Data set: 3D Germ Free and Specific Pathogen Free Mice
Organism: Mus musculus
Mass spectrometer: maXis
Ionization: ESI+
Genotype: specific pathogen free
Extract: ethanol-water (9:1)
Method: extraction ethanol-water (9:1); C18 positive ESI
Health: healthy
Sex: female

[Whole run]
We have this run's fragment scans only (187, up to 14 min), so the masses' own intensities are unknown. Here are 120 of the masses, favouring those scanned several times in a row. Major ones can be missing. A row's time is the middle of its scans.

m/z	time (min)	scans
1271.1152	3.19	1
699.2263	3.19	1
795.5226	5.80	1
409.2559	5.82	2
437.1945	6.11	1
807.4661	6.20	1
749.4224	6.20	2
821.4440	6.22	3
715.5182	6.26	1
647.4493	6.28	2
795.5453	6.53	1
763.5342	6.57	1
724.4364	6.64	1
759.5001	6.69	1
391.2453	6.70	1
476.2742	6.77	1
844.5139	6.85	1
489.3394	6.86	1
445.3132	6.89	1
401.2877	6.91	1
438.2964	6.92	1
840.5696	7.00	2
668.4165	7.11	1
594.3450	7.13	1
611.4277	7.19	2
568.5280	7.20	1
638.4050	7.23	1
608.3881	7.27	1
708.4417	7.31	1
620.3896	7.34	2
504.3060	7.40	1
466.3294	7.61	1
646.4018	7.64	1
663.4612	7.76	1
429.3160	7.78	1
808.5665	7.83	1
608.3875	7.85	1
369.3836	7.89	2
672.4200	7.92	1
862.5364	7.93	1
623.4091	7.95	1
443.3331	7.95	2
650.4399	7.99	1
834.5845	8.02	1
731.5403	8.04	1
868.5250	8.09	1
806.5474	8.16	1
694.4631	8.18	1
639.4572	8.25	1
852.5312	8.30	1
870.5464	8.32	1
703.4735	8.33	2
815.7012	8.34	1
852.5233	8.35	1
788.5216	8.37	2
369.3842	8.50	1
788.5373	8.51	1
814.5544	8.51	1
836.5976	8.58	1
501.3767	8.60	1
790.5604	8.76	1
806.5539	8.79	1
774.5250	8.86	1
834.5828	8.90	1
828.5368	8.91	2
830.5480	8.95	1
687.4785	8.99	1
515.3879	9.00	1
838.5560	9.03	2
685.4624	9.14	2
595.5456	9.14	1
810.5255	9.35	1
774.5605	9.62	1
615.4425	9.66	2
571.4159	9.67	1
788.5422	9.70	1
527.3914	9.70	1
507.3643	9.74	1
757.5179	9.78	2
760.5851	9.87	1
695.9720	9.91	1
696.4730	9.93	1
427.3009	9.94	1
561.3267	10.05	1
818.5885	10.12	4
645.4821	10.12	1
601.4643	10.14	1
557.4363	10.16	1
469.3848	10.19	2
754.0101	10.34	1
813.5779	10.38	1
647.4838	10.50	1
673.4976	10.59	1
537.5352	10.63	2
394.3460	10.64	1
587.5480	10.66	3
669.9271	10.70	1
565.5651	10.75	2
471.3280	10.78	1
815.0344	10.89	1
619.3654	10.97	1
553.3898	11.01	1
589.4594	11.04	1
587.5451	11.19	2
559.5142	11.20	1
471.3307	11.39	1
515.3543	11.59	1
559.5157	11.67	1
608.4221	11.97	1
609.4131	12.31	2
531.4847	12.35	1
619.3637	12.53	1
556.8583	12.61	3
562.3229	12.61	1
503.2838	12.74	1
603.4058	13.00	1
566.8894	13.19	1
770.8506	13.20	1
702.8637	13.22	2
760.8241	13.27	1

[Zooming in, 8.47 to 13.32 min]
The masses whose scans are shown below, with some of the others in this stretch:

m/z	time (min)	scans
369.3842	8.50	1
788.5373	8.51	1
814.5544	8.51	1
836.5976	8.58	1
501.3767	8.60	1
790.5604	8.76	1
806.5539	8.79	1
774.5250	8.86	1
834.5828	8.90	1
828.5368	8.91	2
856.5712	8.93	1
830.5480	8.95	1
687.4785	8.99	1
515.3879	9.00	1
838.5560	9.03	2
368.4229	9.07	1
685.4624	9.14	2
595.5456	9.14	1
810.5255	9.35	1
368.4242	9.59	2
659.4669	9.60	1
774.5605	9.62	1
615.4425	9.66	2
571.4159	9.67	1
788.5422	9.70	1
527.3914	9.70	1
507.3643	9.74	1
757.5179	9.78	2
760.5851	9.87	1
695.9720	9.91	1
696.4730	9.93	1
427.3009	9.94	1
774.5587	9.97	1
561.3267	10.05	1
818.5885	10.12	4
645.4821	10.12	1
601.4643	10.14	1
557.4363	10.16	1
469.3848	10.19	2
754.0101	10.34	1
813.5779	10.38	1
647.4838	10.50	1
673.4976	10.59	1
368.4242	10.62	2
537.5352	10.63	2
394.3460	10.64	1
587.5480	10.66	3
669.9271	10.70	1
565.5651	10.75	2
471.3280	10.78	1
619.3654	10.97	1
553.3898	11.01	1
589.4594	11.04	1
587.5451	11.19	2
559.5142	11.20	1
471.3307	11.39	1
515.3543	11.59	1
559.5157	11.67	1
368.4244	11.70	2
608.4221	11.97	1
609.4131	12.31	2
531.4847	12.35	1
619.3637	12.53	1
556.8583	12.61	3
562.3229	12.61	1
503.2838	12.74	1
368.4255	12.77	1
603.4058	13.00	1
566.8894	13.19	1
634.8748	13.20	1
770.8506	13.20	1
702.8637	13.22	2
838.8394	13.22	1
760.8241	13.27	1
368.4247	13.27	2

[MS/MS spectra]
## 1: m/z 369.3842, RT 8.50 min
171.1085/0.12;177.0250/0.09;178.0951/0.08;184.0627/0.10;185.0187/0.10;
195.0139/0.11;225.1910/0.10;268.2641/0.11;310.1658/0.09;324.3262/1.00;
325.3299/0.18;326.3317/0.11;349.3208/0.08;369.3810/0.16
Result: Ion C23H49N2O+, likely [M+H]+ of C23H48N2O; structure open.
Peak formulas, by exact mass: 268.2641 C17H34NO+; 324.3262 C21H42NO+; 369.3810 precursor

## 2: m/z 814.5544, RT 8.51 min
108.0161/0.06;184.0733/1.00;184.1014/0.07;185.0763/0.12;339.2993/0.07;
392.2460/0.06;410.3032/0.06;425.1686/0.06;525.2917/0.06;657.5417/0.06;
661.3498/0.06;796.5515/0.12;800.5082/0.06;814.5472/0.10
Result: Tentatively the lipid PC 36:4;O2 (C44H80NO10P, [M+H]+).
Peak formulas, by exact mass: 657.5417 C42H73O5+; 796.5515 C44H79NO9P+

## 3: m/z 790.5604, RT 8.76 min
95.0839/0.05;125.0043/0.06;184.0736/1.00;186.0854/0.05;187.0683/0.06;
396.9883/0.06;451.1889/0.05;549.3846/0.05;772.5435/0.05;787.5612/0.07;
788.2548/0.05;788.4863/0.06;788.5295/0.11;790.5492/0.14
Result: Tentatively the lipid PC 34:2;O2 (C42H80NO10P, [M+H]+).

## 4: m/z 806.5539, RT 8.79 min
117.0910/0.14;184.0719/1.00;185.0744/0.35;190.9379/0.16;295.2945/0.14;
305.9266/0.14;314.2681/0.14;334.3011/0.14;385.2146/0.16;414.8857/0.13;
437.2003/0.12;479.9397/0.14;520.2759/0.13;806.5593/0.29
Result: Tentative composition C42H81NO11P+.
Peak formulas, by exact mass: 117.0910 C6H13O2+; 190.9379 C4O7P+; 314.2681 C18H36NO3+; 806.5593 precursor

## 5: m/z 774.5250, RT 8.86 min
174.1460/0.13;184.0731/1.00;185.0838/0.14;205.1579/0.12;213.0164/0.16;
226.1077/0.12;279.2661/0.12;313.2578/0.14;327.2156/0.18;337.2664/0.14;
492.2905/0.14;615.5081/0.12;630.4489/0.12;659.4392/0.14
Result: Tentatively the lipid PS 35:2 (C41H76NO10P, [M+H]+).
Peak formulas, by exact mass: 185.0838 C12H11NO+•; 205.1579 C14H21O+; 213.0164 C5H10O7P+; 226.1077 C11H16NO4+; 327.2156 C18H31O5+; 492.2905 C20H47NO10P+; 615.5081 C36H72O5P+; 630.4489 C34H65NO7P+

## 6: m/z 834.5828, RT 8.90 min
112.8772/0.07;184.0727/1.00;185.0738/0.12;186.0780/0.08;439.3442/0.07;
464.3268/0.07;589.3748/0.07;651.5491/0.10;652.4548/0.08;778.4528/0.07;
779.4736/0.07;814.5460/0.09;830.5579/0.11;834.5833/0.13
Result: Tentatively the lipid PC 36:2;O3 (C44H84NO11P, [M+H]+).
Peak formulas, by exact mass: 651.5491 C40H76O4P+; 652.4548 C33H67NO9P+; 834.5833 precursor

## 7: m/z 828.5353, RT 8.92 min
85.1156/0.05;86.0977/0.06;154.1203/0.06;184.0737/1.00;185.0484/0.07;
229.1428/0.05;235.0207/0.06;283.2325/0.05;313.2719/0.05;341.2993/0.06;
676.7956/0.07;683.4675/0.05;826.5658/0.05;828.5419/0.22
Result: Ion C44H79NO11P+, likely [M+H]+ of C44H78NO11P; structure open. Class: Glycerophospholipids.
Peak formulas, by exact mass: 229.1428 C12H21O4+; 235.0207 C4H12O9P+; 313.2719 C19H37O3+; 828.5419 precursor
Ranked candidates for C44H78NO11P [M+H]+: 0.38 CCCCCC=CCC1C(=CC2OC2CCCC(=O)OC(COC(=O)CCCCCCCCCCCCCCC)COP(=O)([O-])OCC[N+](C)(C)C)C(=O)CC1O; 0.05 CCC=CCC(O)C=CC1C2CC(OO2)C1CC=CCCCC(=O)OC(COC(=O)CCCCCCCCCCCCCCC)COP(=O)([O-])OCC[N+](C)(C)C; 0.57 none of these

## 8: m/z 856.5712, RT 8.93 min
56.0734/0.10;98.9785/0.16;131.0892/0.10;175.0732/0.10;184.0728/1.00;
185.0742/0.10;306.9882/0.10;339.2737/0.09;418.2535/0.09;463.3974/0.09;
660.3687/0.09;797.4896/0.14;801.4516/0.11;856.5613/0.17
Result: Comes out with scan 6, and together they fit one molecule, C44H84NO11P, as [M+H]+ there and [M+Na]+ here. From this scan alone: Tentative composition C46H83NO11P+.
Peak formulas, by exact mass: 418.2535 C31H32N+; 463.3974 C26H55O6+; 856.5613 precursor

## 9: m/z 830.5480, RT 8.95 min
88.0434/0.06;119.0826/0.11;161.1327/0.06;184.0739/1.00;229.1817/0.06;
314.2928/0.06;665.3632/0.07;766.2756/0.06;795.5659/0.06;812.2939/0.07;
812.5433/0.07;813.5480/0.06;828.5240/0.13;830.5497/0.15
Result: Tentatively the lipid PC 36:4;O3 (C44H80NO11P, [M+H]+). This scan alone may not settle the call.
Peak formulas, by exact mass: 161.1327 C12H17+; 812.5433 C44H79NO10P+; 830.5497 precursor

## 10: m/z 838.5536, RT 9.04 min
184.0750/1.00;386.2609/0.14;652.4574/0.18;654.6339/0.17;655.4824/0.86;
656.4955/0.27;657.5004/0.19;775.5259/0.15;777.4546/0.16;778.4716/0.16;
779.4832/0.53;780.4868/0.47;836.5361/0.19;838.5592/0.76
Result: Tentative composition C46H81NO10P+. This scan alone may not settle the call.
Peak formulas, by exact mass: 652.4574 C33H67NO9P+; 655.4824 C41H68O4P+; 657.5004 C41H70O4P+; 775.5259 C45H76O8P+; 779.4832 C43H72O10P+; 838.5592 precursor

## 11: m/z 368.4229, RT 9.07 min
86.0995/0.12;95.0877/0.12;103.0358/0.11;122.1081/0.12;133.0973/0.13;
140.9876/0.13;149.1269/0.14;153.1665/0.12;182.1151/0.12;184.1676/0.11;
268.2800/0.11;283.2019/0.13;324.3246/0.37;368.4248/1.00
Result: Tentative composition C25H54N+. This scan alone may not settle the call. Some main peaks are unassigned, so the spectrum may be mixed.

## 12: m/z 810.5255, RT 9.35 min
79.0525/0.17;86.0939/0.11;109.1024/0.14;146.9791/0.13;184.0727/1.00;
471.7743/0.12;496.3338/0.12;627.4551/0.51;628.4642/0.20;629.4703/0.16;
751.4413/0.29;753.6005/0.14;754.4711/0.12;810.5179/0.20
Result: Tentative composition C44H77NO10P+. Class: Glycerophospholipids.
Peak formulas, by exact mass: 146.9791 C3HNO6+•; 496.3338 C28H49O5P+•; 627.4551 C39H64O4P+; 629.4703 C39H66O4P+
Ranked candidates: 0.19 CCCCCC=CCC1C(=CC2OC2CCCC(=O)OC(COC(=O)CCCCCCCCCCCCCCC)COP(=O)([O-])OCC[N+](C)(C)C)C(=O)CC1O as [M+H-H2O]+; 0.04 CCCCCC=CCC1C=CC(=O)C1=CC1OC1CCCC(=O)OC(COC(=O)CCCCCCCCCCCCCCC)COP(=O)([O-])OCC[N+](C)(C)C as [M+H]+; 0.77 none of these

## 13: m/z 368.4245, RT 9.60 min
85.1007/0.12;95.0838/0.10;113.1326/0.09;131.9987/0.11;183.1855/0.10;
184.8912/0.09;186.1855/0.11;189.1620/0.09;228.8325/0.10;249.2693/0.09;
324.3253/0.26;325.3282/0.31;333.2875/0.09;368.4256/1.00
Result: Tentative composition C25H54N+.

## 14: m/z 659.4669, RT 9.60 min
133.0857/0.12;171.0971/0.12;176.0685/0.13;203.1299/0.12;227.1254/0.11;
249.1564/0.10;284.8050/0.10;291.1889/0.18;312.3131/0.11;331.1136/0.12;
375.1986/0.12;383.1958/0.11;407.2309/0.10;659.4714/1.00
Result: Tentative composition C34H68NaO10+. Another ion of the same compound would help confirm this.

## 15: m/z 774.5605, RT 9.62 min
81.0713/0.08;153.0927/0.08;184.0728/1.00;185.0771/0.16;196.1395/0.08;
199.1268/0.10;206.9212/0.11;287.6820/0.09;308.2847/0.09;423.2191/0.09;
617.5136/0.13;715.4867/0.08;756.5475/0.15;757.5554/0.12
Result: Tentatively the lipid PC 34:2;O (C42H80NO9P, [M+H]+).
Peak formulas, by exact mass: 617.5136 C39H69O5+; 715.4867 C39H72O9P+

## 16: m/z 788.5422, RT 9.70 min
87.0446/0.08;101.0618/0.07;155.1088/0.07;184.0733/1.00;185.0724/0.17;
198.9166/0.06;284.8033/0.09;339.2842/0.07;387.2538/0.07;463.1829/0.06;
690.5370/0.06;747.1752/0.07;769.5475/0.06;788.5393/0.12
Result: Tentative composition C42H79NO10P+. Class: Glycerophospholipids.
Peak formulas, by exact mass: 87.0446 C4H7O2+; 387.2538 C24H35O4+; 788.5393 precursor

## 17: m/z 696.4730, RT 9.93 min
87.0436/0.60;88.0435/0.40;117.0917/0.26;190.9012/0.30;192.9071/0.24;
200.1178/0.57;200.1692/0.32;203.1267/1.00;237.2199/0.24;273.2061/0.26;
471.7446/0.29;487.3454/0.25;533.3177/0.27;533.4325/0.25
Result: By mass alone: 117.0917 C6H13O2+, 87.0436 C4H7O2+.

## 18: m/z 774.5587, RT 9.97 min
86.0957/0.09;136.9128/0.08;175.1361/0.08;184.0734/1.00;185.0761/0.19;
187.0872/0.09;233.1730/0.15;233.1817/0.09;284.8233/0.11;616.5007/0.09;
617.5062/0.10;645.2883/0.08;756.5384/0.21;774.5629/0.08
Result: Tentatively the lipid PC 34:2;O (C42H80NO9P, [M+H]+). This scan alone may not settle the call.
Peak formulas, by exact mass: 86.0957 C5H12N+; 617.5062 C39H70O3P+

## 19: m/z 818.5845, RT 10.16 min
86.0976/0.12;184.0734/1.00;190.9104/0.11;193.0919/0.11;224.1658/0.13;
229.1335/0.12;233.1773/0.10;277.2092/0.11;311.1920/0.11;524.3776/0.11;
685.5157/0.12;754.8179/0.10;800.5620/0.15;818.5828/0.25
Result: Tentatively the lipid PC 36:2;O2 (C44H84NO10P, [M+H]+). This scan alone may not settle the call.
Peak formulas, by exact mass: 224.1658 C13H22NO2+; 233.1773 C15H23NO+•; 685.5157 C39H74O7P+; 818.5828 precursor

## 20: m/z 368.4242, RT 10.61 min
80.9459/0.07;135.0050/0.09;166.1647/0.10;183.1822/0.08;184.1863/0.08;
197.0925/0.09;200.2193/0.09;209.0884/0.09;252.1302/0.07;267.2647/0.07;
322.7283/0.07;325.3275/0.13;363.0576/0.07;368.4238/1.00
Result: Tentative composition C25H54N+. This scan alone may not settle the call.

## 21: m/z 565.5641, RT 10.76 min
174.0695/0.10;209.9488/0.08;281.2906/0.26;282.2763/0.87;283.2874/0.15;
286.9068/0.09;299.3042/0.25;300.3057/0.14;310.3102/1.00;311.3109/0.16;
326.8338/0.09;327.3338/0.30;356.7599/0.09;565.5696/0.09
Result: Tentative composition C36H73N2O2+. This scan alone may not settle the call.

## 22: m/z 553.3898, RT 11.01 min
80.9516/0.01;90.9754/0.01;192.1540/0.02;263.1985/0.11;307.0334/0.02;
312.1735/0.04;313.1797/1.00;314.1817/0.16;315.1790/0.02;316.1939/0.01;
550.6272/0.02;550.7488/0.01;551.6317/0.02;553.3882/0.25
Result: Tentative composition C30H58NaO5S+.
Peak formulas, by exact mass: 263.1985 C15H28NaO2+; 313.1797 C15H30NaO3S+; 553.3882 precursor
Ranked candidates for C30H58O5S [M+Na]+: 0.37 Didodecyl 3,3'-sulphinylbispropionate, CCCCCCCCCCCCOC(=O)CC[S+]([O-])CCC(=O)OCCCCCCCCCCCC; 0.63 none of these

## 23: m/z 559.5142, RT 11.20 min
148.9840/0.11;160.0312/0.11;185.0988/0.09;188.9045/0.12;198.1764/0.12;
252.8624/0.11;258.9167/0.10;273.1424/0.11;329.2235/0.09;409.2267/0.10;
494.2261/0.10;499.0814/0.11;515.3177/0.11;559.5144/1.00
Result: Tentative composition C34H68N2NaO2+. Another ion of the same compound would help confirm this.

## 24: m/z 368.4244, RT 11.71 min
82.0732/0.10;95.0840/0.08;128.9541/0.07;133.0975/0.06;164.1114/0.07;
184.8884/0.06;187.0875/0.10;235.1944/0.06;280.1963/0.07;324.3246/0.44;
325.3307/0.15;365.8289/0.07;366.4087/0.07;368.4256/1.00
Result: Tentative composition C25H54N+.

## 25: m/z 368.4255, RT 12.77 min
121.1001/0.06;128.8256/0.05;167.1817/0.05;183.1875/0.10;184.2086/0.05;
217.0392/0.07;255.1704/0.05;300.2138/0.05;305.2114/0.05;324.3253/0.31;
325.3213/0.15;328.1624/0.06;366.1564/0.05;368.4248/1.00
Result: Tentative composition C25H54N+. This scan alone may not settle the call.

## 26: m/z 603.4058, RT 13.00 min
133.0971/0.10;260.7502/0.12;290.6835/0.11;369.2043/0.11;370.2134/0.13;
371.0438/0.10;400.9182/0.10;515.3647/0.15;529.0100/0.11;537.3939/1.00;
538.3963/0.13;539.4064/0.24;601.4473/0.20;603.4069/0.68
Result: By mass alone: 133.0971 C5H13N2O2+.

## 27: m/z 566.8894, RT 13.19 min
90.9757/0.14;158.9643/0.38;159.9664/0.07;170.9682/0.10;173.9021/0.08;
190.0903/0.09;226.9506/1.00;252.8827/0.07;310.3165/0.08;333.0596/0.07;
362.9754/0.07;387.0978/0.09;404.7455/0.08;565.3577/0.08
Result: Reads as salt cluster ion.

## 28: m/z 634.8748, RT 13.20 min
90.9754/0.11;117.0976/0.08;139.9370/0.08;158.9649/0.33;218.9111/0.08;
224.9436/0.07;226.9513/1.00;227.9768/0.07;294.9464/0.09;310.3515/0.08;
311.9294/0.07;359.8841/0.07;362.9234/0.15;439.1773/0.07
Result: Reads as salt cluster ion.

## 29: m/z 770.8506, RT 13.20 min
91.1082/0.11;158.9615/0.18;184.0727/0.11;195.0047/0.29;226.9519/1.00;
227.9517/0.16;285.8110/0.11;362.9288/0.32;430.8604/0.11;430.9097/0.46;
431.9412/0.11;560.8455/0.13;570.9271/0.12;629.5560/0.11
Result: Reads as salt cluster ion. This scan alone may not settle the call.

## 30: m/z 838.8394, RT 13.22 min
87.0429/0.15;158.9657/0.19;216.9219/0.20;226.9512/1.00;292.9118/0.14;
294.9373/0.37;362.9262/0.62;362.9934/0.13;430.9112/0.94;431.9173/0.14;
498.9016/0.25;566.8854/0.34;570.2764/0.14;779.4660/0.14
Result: Reads as salt cluster ion. This scan alone may not settle the call.

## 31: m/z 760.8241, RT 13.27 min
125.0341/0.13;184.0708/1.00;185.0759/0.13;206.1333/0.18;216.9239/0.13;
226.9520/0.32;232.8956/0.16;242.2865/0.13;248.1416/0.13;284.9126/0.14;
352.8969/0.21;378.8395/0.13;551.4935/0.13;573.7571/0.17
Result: By mass alone: 125.0341 C5H5N2O2+.

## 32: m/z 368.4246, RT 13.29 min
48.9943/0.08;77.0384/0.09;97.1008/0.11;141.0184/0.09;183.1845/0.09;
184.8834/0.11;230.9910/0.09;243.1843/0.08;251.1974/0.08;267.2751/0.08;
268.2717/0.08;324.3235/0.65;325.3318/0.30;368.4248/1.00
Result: Tentative composition C25H54N+.

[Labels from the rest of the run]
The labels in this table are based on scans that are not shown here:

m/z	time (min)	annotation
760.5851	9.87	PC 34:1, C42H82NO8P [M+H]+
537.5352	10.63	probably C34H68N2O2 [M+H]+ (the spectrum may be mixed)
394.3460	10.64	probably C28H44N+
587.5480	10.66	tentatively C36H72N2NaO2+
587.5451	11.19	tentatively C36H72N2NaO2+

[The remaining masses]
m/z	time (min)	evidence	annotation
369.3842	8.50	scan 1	probably C23H48N2O [M+H]+
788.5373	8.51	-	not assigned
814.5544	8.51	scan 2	tentatively PC 36:4;O2, C44H80NO10P [M+H]+
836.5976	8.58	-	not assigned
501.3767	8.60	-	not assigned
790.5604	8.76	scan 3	tentatively PC 34:2;O2, C42H80NO10P [M+H]+
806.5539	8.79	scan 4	tentatively C42H81NO11P+
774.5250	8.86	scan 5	tentatively PS 35:2, C41H76NO10P [M+H]+
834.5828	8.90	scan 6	tentatively PC 36:2;O3, C44H84NO11P [M+H]+
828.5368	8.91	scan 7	probably C44H78NO11P [M+H]+
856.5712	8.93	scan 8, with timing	tentatively C46H83NO11P+, though it may just be [M+Na]+ of the molecule that gives 834.5828 (tentatively PC 36:2;O3)
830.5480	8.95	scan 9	tentatively PC 36:4;O3, C44H80NO11P [M+H]+
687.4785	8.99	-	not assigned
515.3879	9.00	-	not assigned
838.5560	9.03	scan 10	tentatively C46H81NO10P+
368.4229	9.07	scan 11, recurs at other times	tentatively C25H54N+ (the spectrum may be mixed) (perhaps background, or a peak's tail)
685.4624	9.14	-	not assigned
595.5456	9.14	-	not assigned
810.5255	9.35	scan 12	tentatively C44H77NO10P+
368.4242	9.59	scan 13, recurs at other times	tentatively C25H54N+ (perhaps background, or a peak's tail)
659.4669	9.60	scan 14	tentatively C34H68NaO10+
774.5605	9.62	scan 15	tentatively PC 34:2;O, C42H80NO9P [M+H]+
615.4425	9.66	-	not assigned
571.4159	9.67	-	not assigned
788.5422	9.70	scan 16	tentatively C42H79NO10P+
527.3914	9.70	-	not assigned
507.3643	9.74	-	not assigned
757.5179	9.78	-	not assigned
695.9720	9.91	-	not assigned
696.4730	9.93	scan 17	not assigned
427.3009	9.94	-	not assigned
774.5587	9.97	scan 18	tentatively PC 34:2;O, C42H80NO9P [M+H]+
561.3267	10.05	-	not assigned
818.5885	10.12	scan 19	tentatively PC 36:2;O2, C44H84NO10P [M+H]+
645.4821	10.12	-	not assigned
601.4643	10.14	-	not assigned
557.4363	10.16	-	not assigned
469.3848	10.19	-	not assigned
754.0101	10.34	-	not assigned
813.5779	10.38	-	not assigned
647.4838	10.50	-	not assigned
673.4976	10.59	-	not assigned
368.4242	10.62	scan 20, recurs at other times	tentatively C25H54N+ (perhaps background, or a peak's tail)
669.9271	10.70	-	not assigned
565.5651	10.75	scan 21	tentatively C36H73N2O2+
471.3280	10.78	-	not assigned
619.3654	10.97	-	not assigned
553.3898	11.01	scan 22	tentatively C30H58NaO5S+
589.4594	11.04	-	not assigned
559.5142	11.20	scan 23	tentatively C34H68N2NaO2+
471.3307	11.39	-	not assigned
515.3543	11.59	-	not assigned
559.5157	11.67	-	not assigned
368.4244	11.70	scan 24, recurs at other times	tentatively C25H54N+ (perhaps background, or a peak's tail)
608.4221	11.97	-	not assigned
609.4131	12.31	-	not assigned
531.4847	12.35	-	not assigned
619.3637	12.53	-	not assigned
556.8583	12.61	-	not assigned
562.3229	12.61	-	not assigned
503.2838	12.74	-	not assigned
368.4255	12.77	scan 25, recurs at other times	tentatively C25H54N+ (perhaps background, or a peak's tail)
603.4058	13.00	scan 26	not assigned
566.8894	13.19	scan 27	probably a salt cluster ion
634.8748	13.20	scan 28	probably a salt cluster ion
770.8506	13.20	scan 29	probably a salt cluster ion
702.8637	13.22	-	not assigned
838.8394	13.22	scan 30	probably a salt cluster ion
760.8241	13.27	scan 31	not assigned
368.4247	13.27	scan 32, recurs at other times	tentatively C25H54N+ (perhaps background, or a peak's tail)